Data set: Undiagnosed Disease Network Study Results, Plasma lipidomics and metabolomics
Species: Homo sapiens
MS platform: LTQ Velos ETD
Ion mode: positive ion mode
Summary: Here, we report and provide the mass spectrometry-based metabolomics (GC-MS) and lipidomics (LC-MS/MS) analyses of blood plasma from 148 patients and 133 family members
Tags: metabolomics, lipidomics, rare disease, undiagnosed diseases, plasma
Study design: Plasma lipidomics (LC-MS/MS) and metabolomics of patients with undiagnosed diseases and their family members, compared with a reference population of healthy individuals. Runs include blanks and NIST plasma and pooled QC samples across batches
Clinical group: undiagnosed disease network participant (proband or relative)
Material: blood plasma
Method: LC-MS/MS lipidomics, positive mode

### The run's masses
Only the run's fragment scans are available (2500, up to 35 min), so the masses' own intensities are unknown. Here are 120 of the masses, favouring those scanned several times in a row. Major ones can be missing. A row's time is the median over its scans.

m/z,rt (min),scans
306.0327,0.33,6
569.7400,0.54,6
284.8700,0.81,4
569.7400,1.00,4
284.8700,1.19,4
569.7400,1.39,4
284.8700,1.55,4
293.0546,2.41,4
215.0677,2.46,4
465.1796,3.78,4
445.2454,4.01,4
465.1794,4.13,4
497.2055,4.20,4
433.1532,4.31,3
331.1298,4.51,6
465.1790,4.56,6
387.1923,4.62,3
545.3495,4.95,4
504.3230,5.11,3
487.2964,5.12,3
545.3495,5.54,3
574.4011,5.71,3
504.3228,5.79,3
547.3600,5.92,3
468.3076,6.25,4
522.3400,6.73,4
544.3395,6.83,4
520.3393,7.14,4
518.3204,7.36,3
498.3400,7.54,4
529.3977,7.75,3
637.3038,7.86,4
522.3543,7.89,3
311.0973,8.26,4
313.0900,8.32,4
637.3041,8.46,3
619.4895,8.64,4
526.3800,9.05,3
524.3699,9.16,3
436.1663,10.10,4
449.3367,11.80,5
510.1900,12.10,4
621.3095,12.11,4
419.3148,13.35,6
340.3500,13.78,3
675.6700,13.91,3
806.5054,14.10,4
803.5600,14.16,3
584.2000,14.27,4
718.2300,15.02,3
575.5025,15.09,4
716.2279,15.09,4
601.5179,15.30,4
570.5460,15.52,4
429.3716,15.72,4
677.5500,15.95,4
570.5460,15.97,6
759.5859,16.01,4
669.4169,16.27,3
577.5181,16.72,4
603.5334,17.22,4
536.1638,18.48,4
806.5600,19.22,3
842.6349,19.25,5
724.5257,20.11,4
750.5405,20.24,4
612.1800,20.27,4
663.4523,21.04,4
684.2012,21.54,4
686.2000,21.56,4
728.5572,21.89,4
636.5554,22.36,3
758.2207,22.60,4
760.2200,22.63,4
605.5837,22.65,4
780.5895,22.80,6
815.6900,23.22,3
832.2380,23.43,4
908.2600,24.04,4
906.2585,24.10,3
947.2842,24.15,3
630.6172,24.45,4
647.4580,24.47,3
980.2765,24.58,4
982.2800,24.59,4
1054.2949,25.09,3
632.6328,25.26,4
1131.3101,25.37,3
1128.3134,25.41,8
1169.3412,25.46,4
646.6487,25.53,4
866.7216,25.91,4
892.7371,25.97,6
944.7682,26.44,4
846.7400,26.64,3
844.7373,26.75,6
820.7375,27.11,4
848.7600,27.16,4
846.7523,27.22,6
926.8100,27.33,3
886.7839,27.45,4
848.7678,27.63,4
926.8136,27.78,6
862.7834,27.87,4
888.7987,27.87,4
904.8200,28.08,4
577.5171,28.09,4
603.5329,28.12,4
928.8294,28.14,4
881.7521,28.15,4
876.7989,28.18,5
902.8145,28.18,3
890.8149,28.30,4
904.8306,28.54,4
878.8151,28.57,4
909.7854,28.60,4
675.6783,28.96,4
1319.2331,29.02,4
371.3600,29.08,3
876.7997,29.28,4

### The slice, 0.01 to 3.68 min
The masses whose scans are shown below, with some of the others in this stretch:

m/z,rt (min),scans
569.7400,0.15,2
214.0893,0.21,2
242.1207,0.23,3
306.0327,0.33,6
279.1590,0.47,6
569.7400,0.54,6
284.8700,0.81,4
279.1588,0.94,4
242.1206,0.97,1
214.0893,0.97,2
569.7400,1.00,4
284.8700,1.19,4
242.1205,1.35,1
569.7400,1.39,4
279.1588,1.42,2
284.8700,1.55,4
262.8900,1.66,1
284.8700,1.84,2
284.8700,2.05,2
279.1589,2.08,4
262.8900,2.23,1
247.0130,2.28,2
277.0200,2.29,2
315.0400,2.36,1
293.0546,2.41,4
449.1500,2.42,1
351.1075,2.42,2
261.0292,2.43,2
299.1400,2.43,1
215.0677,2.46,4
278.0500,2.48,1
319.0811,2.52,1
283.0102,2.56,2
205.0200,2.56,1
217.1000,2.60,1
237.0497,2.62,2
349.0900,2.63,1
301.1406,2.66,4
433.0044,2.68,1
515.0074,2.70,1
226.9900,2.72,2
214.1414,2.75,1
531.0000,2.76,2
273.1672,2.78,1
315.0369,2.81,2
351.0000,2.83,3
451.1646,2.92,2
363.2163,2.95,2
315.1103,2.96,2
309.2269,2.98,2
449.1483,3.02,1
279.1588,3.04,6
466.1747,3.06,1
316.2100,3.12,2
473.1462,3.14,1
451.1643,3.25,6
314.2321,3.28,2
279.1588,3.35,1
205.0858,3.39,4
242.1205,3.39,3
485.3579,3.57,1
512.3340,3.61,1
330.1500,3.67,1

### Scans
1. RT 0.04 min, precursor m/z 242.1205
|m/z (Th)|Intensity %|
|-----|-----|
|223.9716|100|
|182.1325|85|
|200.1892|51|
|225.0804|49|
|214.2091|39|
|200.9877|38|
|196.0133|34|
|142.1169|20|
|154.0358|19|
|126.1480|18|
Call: Ion formula probably C12H20NO2S+. This scan alone may not settle the call. Much of the strong signal is not assigned to this ion.

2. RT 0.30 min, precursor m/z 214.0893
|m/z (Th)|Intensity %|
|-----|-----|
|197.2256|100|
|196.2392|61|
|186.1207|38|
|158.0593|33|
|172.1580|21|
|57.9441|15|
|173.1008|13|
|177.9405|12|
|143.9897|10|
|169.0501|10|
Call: Ion formula probably C10H16NO2S+. This scan alone may not settle the call. Much of the strong signal is not assigned to this ion.

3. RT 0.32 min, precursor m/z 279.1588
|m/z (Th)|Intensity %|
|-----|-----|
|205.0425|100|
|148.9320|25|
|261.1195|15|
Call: Ion formula probably C16H23O4+. This scan alone may not settle the call. Much of the strong signal is not assigned to this ion.

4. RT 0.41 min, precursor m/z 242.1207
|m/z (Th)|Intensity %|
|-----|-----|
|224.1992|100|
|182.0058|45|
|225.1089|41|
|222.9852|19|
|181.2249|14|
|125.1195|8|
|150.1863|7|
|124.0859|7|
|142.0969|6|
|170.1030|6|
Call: Ion formula probably C12H20NO2S+. This scan alone may not settle the call. Much of the strong signal is not assigned to this ion.

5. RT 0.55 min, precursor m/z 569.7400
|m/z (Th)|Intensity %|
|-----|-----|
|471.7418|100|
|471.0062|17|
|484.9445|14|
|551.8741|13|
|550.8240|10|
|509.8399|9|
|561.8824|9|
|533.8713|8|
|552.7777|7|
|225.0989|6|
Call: Reads as inorganic or metal-containing ion. This scan alone may not settle the call. (p = 0.78)

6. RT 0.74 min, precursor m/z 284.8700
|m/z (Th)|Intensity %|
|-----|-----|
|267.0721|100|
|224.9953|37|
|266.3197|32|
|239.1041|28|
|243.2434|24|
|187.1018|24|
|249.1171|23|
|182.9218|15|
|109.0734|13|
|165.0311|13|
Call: Reads as inorganic or metal-containing ion. This scan alone may not settle the call. (p = 0.78)

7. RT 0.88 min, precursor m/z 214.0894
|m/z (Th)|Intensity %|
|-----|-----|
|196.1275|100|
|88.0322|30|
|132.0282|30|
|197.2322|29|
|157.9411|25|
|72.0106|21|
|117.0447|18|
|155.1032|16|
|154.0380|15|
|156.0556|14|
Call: No confident match or formula.

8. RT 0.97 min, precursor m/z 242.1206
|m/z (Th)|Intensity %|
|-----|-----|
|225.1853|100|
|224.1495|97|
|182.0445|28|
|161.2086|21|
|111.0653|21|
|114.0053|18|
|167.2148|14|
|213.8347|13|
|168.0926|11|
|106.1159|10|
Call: Ion formula probably C12H20NO2S+. This scan alone may not settle the call. Much of the strong signal is not assigned to this ion.

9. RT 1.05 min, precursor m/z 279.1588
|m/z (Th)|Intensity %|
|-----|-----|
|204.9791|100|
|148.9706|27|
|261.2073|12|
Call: Reads as inorganic or metal-containing ion. (p = 0.80)

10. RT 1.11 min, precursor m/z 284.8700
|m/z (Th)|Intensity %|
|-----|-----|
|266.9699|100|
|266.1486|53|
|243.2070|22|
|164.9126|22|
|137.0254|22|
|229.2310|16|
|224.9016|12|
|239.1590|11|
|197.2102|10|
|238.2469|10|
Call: Reads as inorganic or metal-containing ion. This scan alone may not settle the call. (p = 0.78)

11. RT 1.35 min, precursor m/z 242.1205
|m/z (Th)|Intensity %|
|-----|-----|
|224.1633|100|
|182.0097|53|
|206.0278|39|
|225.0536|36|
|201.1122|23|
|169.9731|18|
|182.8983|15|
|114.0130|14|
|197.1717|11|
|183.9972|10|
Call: Ion formula probably C12H20NO2S+. This scan alone may not settle the call. Much of the strong signal is not assigned to this ion.

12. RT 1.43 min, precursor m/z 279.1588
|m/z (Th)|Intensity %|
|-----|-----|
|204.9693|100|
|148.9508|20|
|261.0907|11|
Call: Ion formula C16H23O4+; adduct and structure open. This scan alone may not settle the call. Much of the strong signal is not assigned to this ion.

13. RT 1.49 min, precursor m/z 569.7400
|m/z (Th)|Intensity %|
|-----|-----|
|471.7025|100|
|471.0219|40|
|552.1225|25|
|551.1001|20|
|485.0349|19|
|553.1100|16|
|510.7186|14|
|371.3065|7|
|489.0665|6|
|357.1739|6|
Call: Reads as inorganic or metal-containing ion. This scan alone may not settle the call. (p = 0.78)

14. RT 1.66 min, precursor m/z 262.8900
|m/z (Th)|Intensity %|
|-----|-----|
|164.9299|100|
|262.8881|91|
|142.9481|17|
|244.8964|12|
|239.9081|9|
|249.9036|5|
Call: Reads as inorganic or metal-containing ion. (p = 0.80)

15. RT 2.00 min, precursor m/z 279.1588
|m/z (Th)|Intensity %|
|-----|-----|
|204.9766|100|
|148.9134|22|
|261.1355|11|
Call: Ion formula probably C16H23O4+. This scan alone may not settle the call. Much of the strong signal is not assigned to this ion.

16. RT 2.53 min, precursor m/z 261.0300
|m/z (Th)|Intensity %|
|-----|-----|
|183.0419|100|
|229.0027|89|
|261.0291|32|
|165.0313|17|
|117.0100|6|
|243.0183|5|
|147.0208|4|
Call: Reads as metal adduct ion. (p = 0.72)

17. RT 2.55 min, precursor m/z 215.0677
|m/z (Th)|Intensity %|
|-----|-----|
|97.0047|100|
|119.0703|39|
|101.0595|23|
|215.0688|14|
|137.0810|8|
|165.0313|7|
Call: Ion formula probably C6H16O6P+. (p = 0.68). Class: Organic phosphonic acids and derivatives.
Peak formulas, by exact mass:
m/z 97.0047 CH6O3P+
m/z 101.0595 C5H9O2+
m/z 119.0703 C5H11O3+ (loss of CH5O3P)
m/z 165.0313 C5H10O4P+
m/z 215.0688 C6H16O6P+ precursor

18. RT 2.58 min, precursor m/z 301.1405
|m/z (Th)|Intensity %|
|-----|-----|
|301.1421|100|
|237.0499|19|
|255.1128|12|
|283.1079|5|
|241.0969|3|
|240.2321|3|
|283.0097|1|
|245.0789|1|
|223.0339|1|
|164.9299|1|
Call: Ion formula C16H22NaO4+; adduct and structure open. This ion alone may not settle the call.

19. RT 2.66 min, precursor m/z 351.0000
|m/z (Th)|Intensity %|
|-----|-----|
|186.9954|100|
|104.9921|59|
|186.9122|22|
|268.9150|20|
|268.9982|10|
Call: Likely salt cluster ion: C8H12O8Na5+. (p = 0.97)

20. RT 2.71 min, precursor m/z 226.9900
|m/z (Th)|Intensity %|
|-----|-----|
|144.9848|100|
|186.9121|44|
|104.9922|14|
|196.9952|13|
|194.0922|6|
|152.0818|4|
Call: Reads as inorganic or metal-containing ion. (p = 0.80)

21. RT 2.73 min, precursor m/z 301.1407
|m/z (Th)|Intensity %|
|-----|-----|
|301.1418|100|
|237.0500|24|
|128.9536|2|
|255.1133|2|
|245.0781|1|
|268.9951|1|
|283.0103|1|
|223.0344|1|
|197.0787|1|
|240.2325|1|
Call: Ion formula C16H22NaO4+; adduct and structure open. This ion alone may not settle the call.

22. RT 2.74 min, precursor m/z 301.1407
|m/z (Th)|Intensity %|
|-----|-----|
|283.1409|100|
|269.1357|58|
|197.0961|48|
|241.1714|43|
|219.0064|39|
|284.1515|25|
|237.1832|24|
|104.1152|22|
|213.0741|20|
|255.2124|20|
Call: Ion formula C16H22NaO4+; adduct and structure open. This ion alone may not settle the call. Much of the strong signal is not assigned to this ion.

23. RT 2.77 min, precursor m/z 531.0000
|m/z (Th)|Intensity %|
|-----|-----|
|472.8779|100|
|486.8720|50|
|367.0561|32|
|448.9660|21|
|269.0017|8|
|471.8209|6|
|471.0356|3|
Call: Reads as inorganic or metal-containing ion. This scan alone may not settle the call. (p = 0.78)

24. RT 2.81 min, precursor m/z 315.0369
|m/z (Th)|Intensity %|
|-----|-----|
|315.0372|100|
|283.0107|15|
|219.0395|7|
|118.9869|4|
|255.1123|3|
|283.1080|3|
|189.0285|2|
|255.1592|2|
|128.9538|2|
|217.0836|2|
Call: Reads as inorganic or metal-containing ion. This scan alone may not settle the call. (p = 0.78)

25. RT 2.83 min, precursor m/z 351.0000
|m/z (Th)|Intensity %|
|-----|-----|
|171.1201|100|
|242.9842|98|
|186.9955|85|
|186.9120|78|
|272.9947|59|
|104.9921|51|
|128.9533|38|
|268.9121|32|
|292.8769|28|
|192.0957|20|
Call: Likely salt cluster ion: C8H12O8Na5+. This scan alone may not settle the call. (p = 0.95)

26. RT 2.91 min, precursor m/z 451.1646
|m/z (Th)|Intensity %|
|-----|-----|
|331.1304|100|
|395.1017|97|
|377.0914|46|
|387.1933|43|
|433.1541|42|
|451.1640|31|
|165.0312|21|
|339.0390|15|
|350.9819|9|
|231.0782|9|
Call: Losses from the precursor: H2O to 433.1541. Tentative formulas, best first: C19H33O8P2+, score 0.16.

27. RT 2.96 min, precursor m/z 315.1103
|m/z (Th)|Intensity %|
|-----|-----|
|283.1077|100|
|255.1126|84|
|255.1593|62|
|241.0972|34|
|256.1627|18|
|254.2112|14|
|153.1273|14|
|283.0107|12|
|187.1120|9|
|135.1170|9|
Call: By mass alone: 153.1273 C10H17O+, 135.1170 C10H15+.

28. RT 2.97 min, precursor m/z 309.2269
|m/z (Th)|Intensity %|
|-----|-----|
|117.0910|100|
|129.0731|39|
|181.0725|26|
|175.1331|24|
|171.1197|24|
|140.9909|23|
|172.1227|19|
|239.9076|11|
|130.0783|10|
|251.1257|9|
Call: Likely formula C15H32O6 ([M+H]+, ion C15H33O6+).

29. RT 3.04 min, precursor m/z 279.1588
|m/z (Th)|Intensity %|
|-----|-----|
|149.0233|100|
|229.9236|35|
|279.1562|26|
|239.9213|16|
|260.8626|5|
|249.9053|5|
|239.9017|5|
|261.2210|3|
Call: Tentatively Dibutyl phthalate, CCCCOC(=O)c1ccccc1C(=O)OCCCC or a related isomer (C16H22O4, [M+H]+). (p = 0.69).
Peak formulas, by exact mass:
m/z 149.0233 C8H5O3+
m/z 279.1562 C16H23O4+ precursor

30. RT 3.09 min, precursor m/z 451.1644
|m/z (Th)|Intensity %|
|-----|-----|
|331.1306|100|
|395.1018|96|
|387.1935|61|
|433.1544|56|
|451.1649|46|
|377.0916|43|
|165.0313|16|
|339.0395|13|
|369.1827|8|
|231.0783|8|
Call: Losses from the precursor: H2O to 433.1544, C4H8 to 395.1018. Tentative formulas, best first: C19H33O8P2+, score 0.25.

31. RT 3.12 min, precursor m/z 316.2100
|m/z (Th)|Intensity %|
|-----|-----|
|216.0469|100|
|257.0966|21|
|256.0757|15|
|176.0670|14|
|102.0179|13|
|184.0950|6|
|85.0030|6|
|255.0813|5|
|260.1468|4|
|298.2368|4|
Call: Ion formula probably C16H30NO5+. This scan alone may not settle the call. Much of the strong signal is not assigned to this ion.

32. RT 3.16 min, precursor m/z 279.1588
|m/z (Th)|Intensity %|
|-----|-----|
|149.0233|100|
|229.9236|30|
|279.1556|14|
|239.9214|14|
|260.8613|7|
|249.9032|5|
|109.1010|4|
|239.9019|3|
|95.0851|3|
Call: Tentatively Dibutyl phthalate, CCCCOC(=O)c1ccccc1C(=O)OCCCC or a related isomer (C16H22O4, [M+H]+). (p = 0.69).
Peak formulas, by exact mass:
m/z 149.0233 C8H5O3+

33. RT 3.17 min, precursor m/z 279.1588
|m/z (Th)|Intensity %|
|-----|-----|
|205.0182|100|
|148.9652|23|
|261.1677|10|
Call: Ion formula C16H23O4+; adduct and structure open. This scan alone may not settle the call. Much of the strong signal is not assigned to this ion.

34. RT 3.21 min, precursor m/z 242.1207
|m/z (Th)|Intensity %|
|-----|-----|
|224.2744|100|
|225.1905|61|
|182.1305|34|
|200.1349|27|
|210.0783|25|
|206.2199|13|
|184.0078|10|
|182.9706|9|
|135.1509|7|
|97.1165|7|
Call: Ion formula probably C12H20NO2S+. This scan alone may not settle the call. Much of the strong signal is not assigned to this ion.

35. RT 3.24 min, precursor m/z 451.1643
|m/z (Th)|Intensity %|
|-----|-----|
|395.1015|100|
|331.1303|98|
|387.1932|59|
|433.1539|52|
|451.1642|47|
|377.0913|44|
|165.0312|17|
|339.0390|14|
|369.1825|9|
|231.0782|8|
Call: Losses from the precursor: H2O to 433.1539, C4H8 to 395.1015. Tentative formulas, best first: C19H33O8P2+, score 0.33.

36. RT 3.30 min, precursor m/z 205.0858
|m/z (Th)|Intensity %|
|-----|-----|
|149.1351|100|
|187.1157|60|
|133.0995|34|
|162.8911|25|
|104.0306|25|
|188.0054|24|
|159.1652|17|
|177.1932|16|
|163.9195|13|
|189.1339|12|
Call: Ion formula probably C12H13O3+. This scan alone may not settle the call. Much of the strong signal is not assigned to this ion.

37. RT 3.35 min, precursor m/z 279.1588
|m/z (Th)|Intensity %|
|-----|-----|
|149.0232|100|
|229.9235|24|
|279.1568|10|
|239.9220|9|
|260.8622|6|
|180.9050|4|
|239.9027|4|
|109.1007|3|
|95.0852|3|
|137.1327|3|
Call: Tentatively Dibutyl phthalate, CCCCOC(=O)c1ccccc1C(=O)OCCCC or a related isomer (C16H22O4, [M+H]+). (p = 0.68).
Peak formulas, by exact mass:
m/z 149.0232 C8H5O3+
m/z 279.1568 C16H23O4+ precursor

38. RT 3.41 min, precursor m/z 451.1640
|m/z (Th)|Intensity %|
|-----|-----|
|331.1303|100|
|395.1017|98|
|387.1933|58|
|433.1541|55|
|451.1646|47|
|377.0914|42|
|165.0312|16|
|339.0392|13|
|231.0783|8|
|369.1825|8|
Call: Losses from the precursor: H2O to 433.1541, C4H8 to 395.1017. Tentative formulas, best first: C19H33O8P2+, score 0.52. Top candidate: [M+H]+ of C19H32O8P2. If C19H33O8P2+: fragment formulas: 433.1541 C19H31O7P2+, 395.1017 C15H25O8P2+, 377.0914 C15H23O7P2+, 369.1825 C19H30O5P+, 339.0392 C11H17O8P2+, 231.0783 C10H16O4P+, 165.0312 C5H10O4P+.

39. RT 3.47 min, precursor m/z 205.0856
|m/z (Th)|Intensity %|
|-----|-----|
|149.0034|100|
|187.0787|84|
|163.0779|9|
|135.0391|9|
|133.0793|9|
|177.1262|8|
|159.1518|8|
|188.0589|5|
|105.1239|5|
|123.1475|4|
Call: Ion formula probably C12H13O3+. This scan alone may not settle the call. Much of the strong signal is not assigned to this ion.

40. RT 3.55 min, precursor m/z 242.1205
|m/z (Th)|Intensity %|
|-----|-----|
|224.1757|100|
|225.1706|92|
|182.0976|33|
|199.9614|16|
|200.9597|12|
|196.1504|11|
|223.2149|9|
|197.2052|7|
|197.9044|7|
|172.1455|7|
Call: Ion formula probably C12H20NO2S+. This scan alone may not settle the call. Much of the strong signal is not assigned to this ion.

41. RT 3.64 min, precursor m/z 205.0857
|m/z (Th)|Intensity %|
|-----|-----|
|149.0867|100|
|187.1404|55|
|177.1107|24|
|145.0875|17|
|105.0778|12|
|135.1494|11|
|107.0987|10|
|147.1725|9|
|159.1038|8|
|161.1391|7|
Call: Ion formula probably C12H13O3+. This scan alone may not settle the call. Much of the strong signal is not assigned to this ion.

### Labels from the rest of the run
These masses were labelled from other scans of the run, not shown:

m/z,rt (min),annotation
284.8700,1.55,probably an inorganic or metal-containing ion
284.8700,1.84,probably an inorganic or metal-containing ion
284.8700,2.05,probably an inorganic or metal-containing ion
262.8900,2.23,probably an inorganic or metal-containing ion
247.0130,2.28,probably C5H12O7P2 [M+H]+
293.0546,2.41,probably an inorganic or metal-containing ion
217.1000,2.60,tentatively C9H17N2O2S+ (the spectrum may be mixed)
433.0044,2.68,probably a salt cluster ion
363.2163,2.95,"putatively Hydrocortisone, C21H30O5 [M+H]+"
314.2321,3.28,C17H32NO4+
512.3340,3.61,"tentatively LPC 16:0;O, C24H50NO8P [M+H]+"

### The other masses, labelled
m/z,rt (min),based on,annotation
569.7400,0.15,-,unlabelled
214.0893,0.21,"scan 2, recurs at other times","tentatively C10H16NO2S+ (the spectrum may be mixed) (perhaps background, or a peak's tail)"
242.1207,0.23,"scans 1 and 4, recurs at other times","tentatively C12H20NO2S+ (the spectrum may be mixed) (perhaps background, or a peak's tail)"
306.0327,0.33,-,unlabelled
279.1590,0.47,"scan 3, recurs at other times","tentatively C16H23O4+ (the spectrum may be mixed) (perhaps background, or a peak's tail)"
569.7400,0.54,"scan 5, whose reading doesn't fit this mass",unlabelled
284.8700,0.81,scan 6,probably an inorganic or metal-containing ion
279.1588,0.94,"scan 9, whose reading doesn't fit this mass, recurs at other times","unlabelled (perhaps background, or a peak's tail)"
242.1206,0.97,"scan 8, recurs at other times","tentatively C12H20NO2S+ (the spectrum may be mixed) (perhaps background, or a peak's tail)"
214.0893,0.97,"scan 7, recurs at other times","unlabelled (perhaps background, or a peak's tail)"
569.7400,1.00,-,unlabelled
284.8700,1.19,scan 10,probably an inorganic or metal-containing ion
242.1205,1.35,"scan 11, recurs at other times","tentatively C12H20NO2S+ (the spectrum may be mixed) (perhaps background, or a peak's tail)"
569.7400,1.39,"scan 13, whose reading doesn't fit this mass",unlabelled
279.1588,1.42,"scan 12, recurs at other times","probably C16H23O4+ (the spectrum may be mixed) (perhaps background, or a peak's tail)"
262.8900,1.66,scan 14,probably an inorganic or metal-containing ion
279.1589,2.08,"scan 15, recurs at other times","tentatively C16H23O4+ (the spectrum may be mixed) (perhaps background, or a peak's tail)"
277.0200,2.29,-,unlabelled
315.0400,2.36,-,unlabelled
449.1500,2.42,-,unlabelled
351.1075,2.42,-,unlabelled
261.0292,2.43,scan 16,probably a metal adduct ion
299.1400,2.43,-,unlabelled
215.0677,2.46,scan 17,tentatively C6H16O6P+
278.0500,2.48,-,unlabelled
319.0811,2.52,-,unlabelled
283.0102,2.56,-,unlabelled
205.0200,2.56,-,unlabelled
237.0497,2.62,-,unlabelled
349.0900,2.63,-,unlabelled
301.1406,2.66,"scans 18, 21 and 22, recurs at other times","probably C16H22NaO4+ (perhaps background, or a peak's tail)"
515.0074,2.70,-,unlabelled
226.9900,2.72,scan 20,probably an inorganic or metal-containing ion
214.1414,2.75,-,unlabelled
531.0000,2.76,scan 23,probably an inorganic or metal-containing ion
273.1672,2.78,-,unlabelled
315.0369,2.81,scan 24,probably an inorganic or metal-containing ion
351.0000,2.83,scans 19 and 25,probably a salt cluster ion
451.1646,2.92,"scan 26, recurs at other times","unlabelled (perhaps background, or a peak's tail)"
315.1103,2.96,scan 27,unlabelled
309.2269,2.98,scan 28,probably C15H32O6 [M+H]+
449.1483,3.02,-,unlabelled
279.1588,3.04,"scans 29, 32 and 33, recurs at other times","tentatively Dibutyl phthalate or an isomer, C16H22O4 [M+H]+, usually a lab contaminant (perhaps background, or a peak's tail)"
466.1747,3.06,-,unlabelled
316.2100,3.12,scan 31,tentatively C16H30NO5+ (the spectrum may be mixed)
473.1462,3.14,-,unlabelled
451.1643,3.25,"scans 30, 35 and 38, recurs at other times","unlabelled (perhaps background, or a peak's tail)"
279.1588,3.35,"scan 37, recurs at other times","tentatively Dibutyl phthalate or an isomer, C16H22O4 [M+H]+, usually a lab contaminant (perhaps background, or a peak's tail)"
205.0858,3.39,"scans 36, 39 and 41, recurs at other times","tentatively C12H13O3+ (the spectrum may be mixed) (perhaps background, or a peak's tail)"
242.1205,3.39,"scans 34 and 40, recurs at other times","tentatively C12H20NO2S+ (the spectrum may be mixed) (perhaps background, or a peak's tail)"
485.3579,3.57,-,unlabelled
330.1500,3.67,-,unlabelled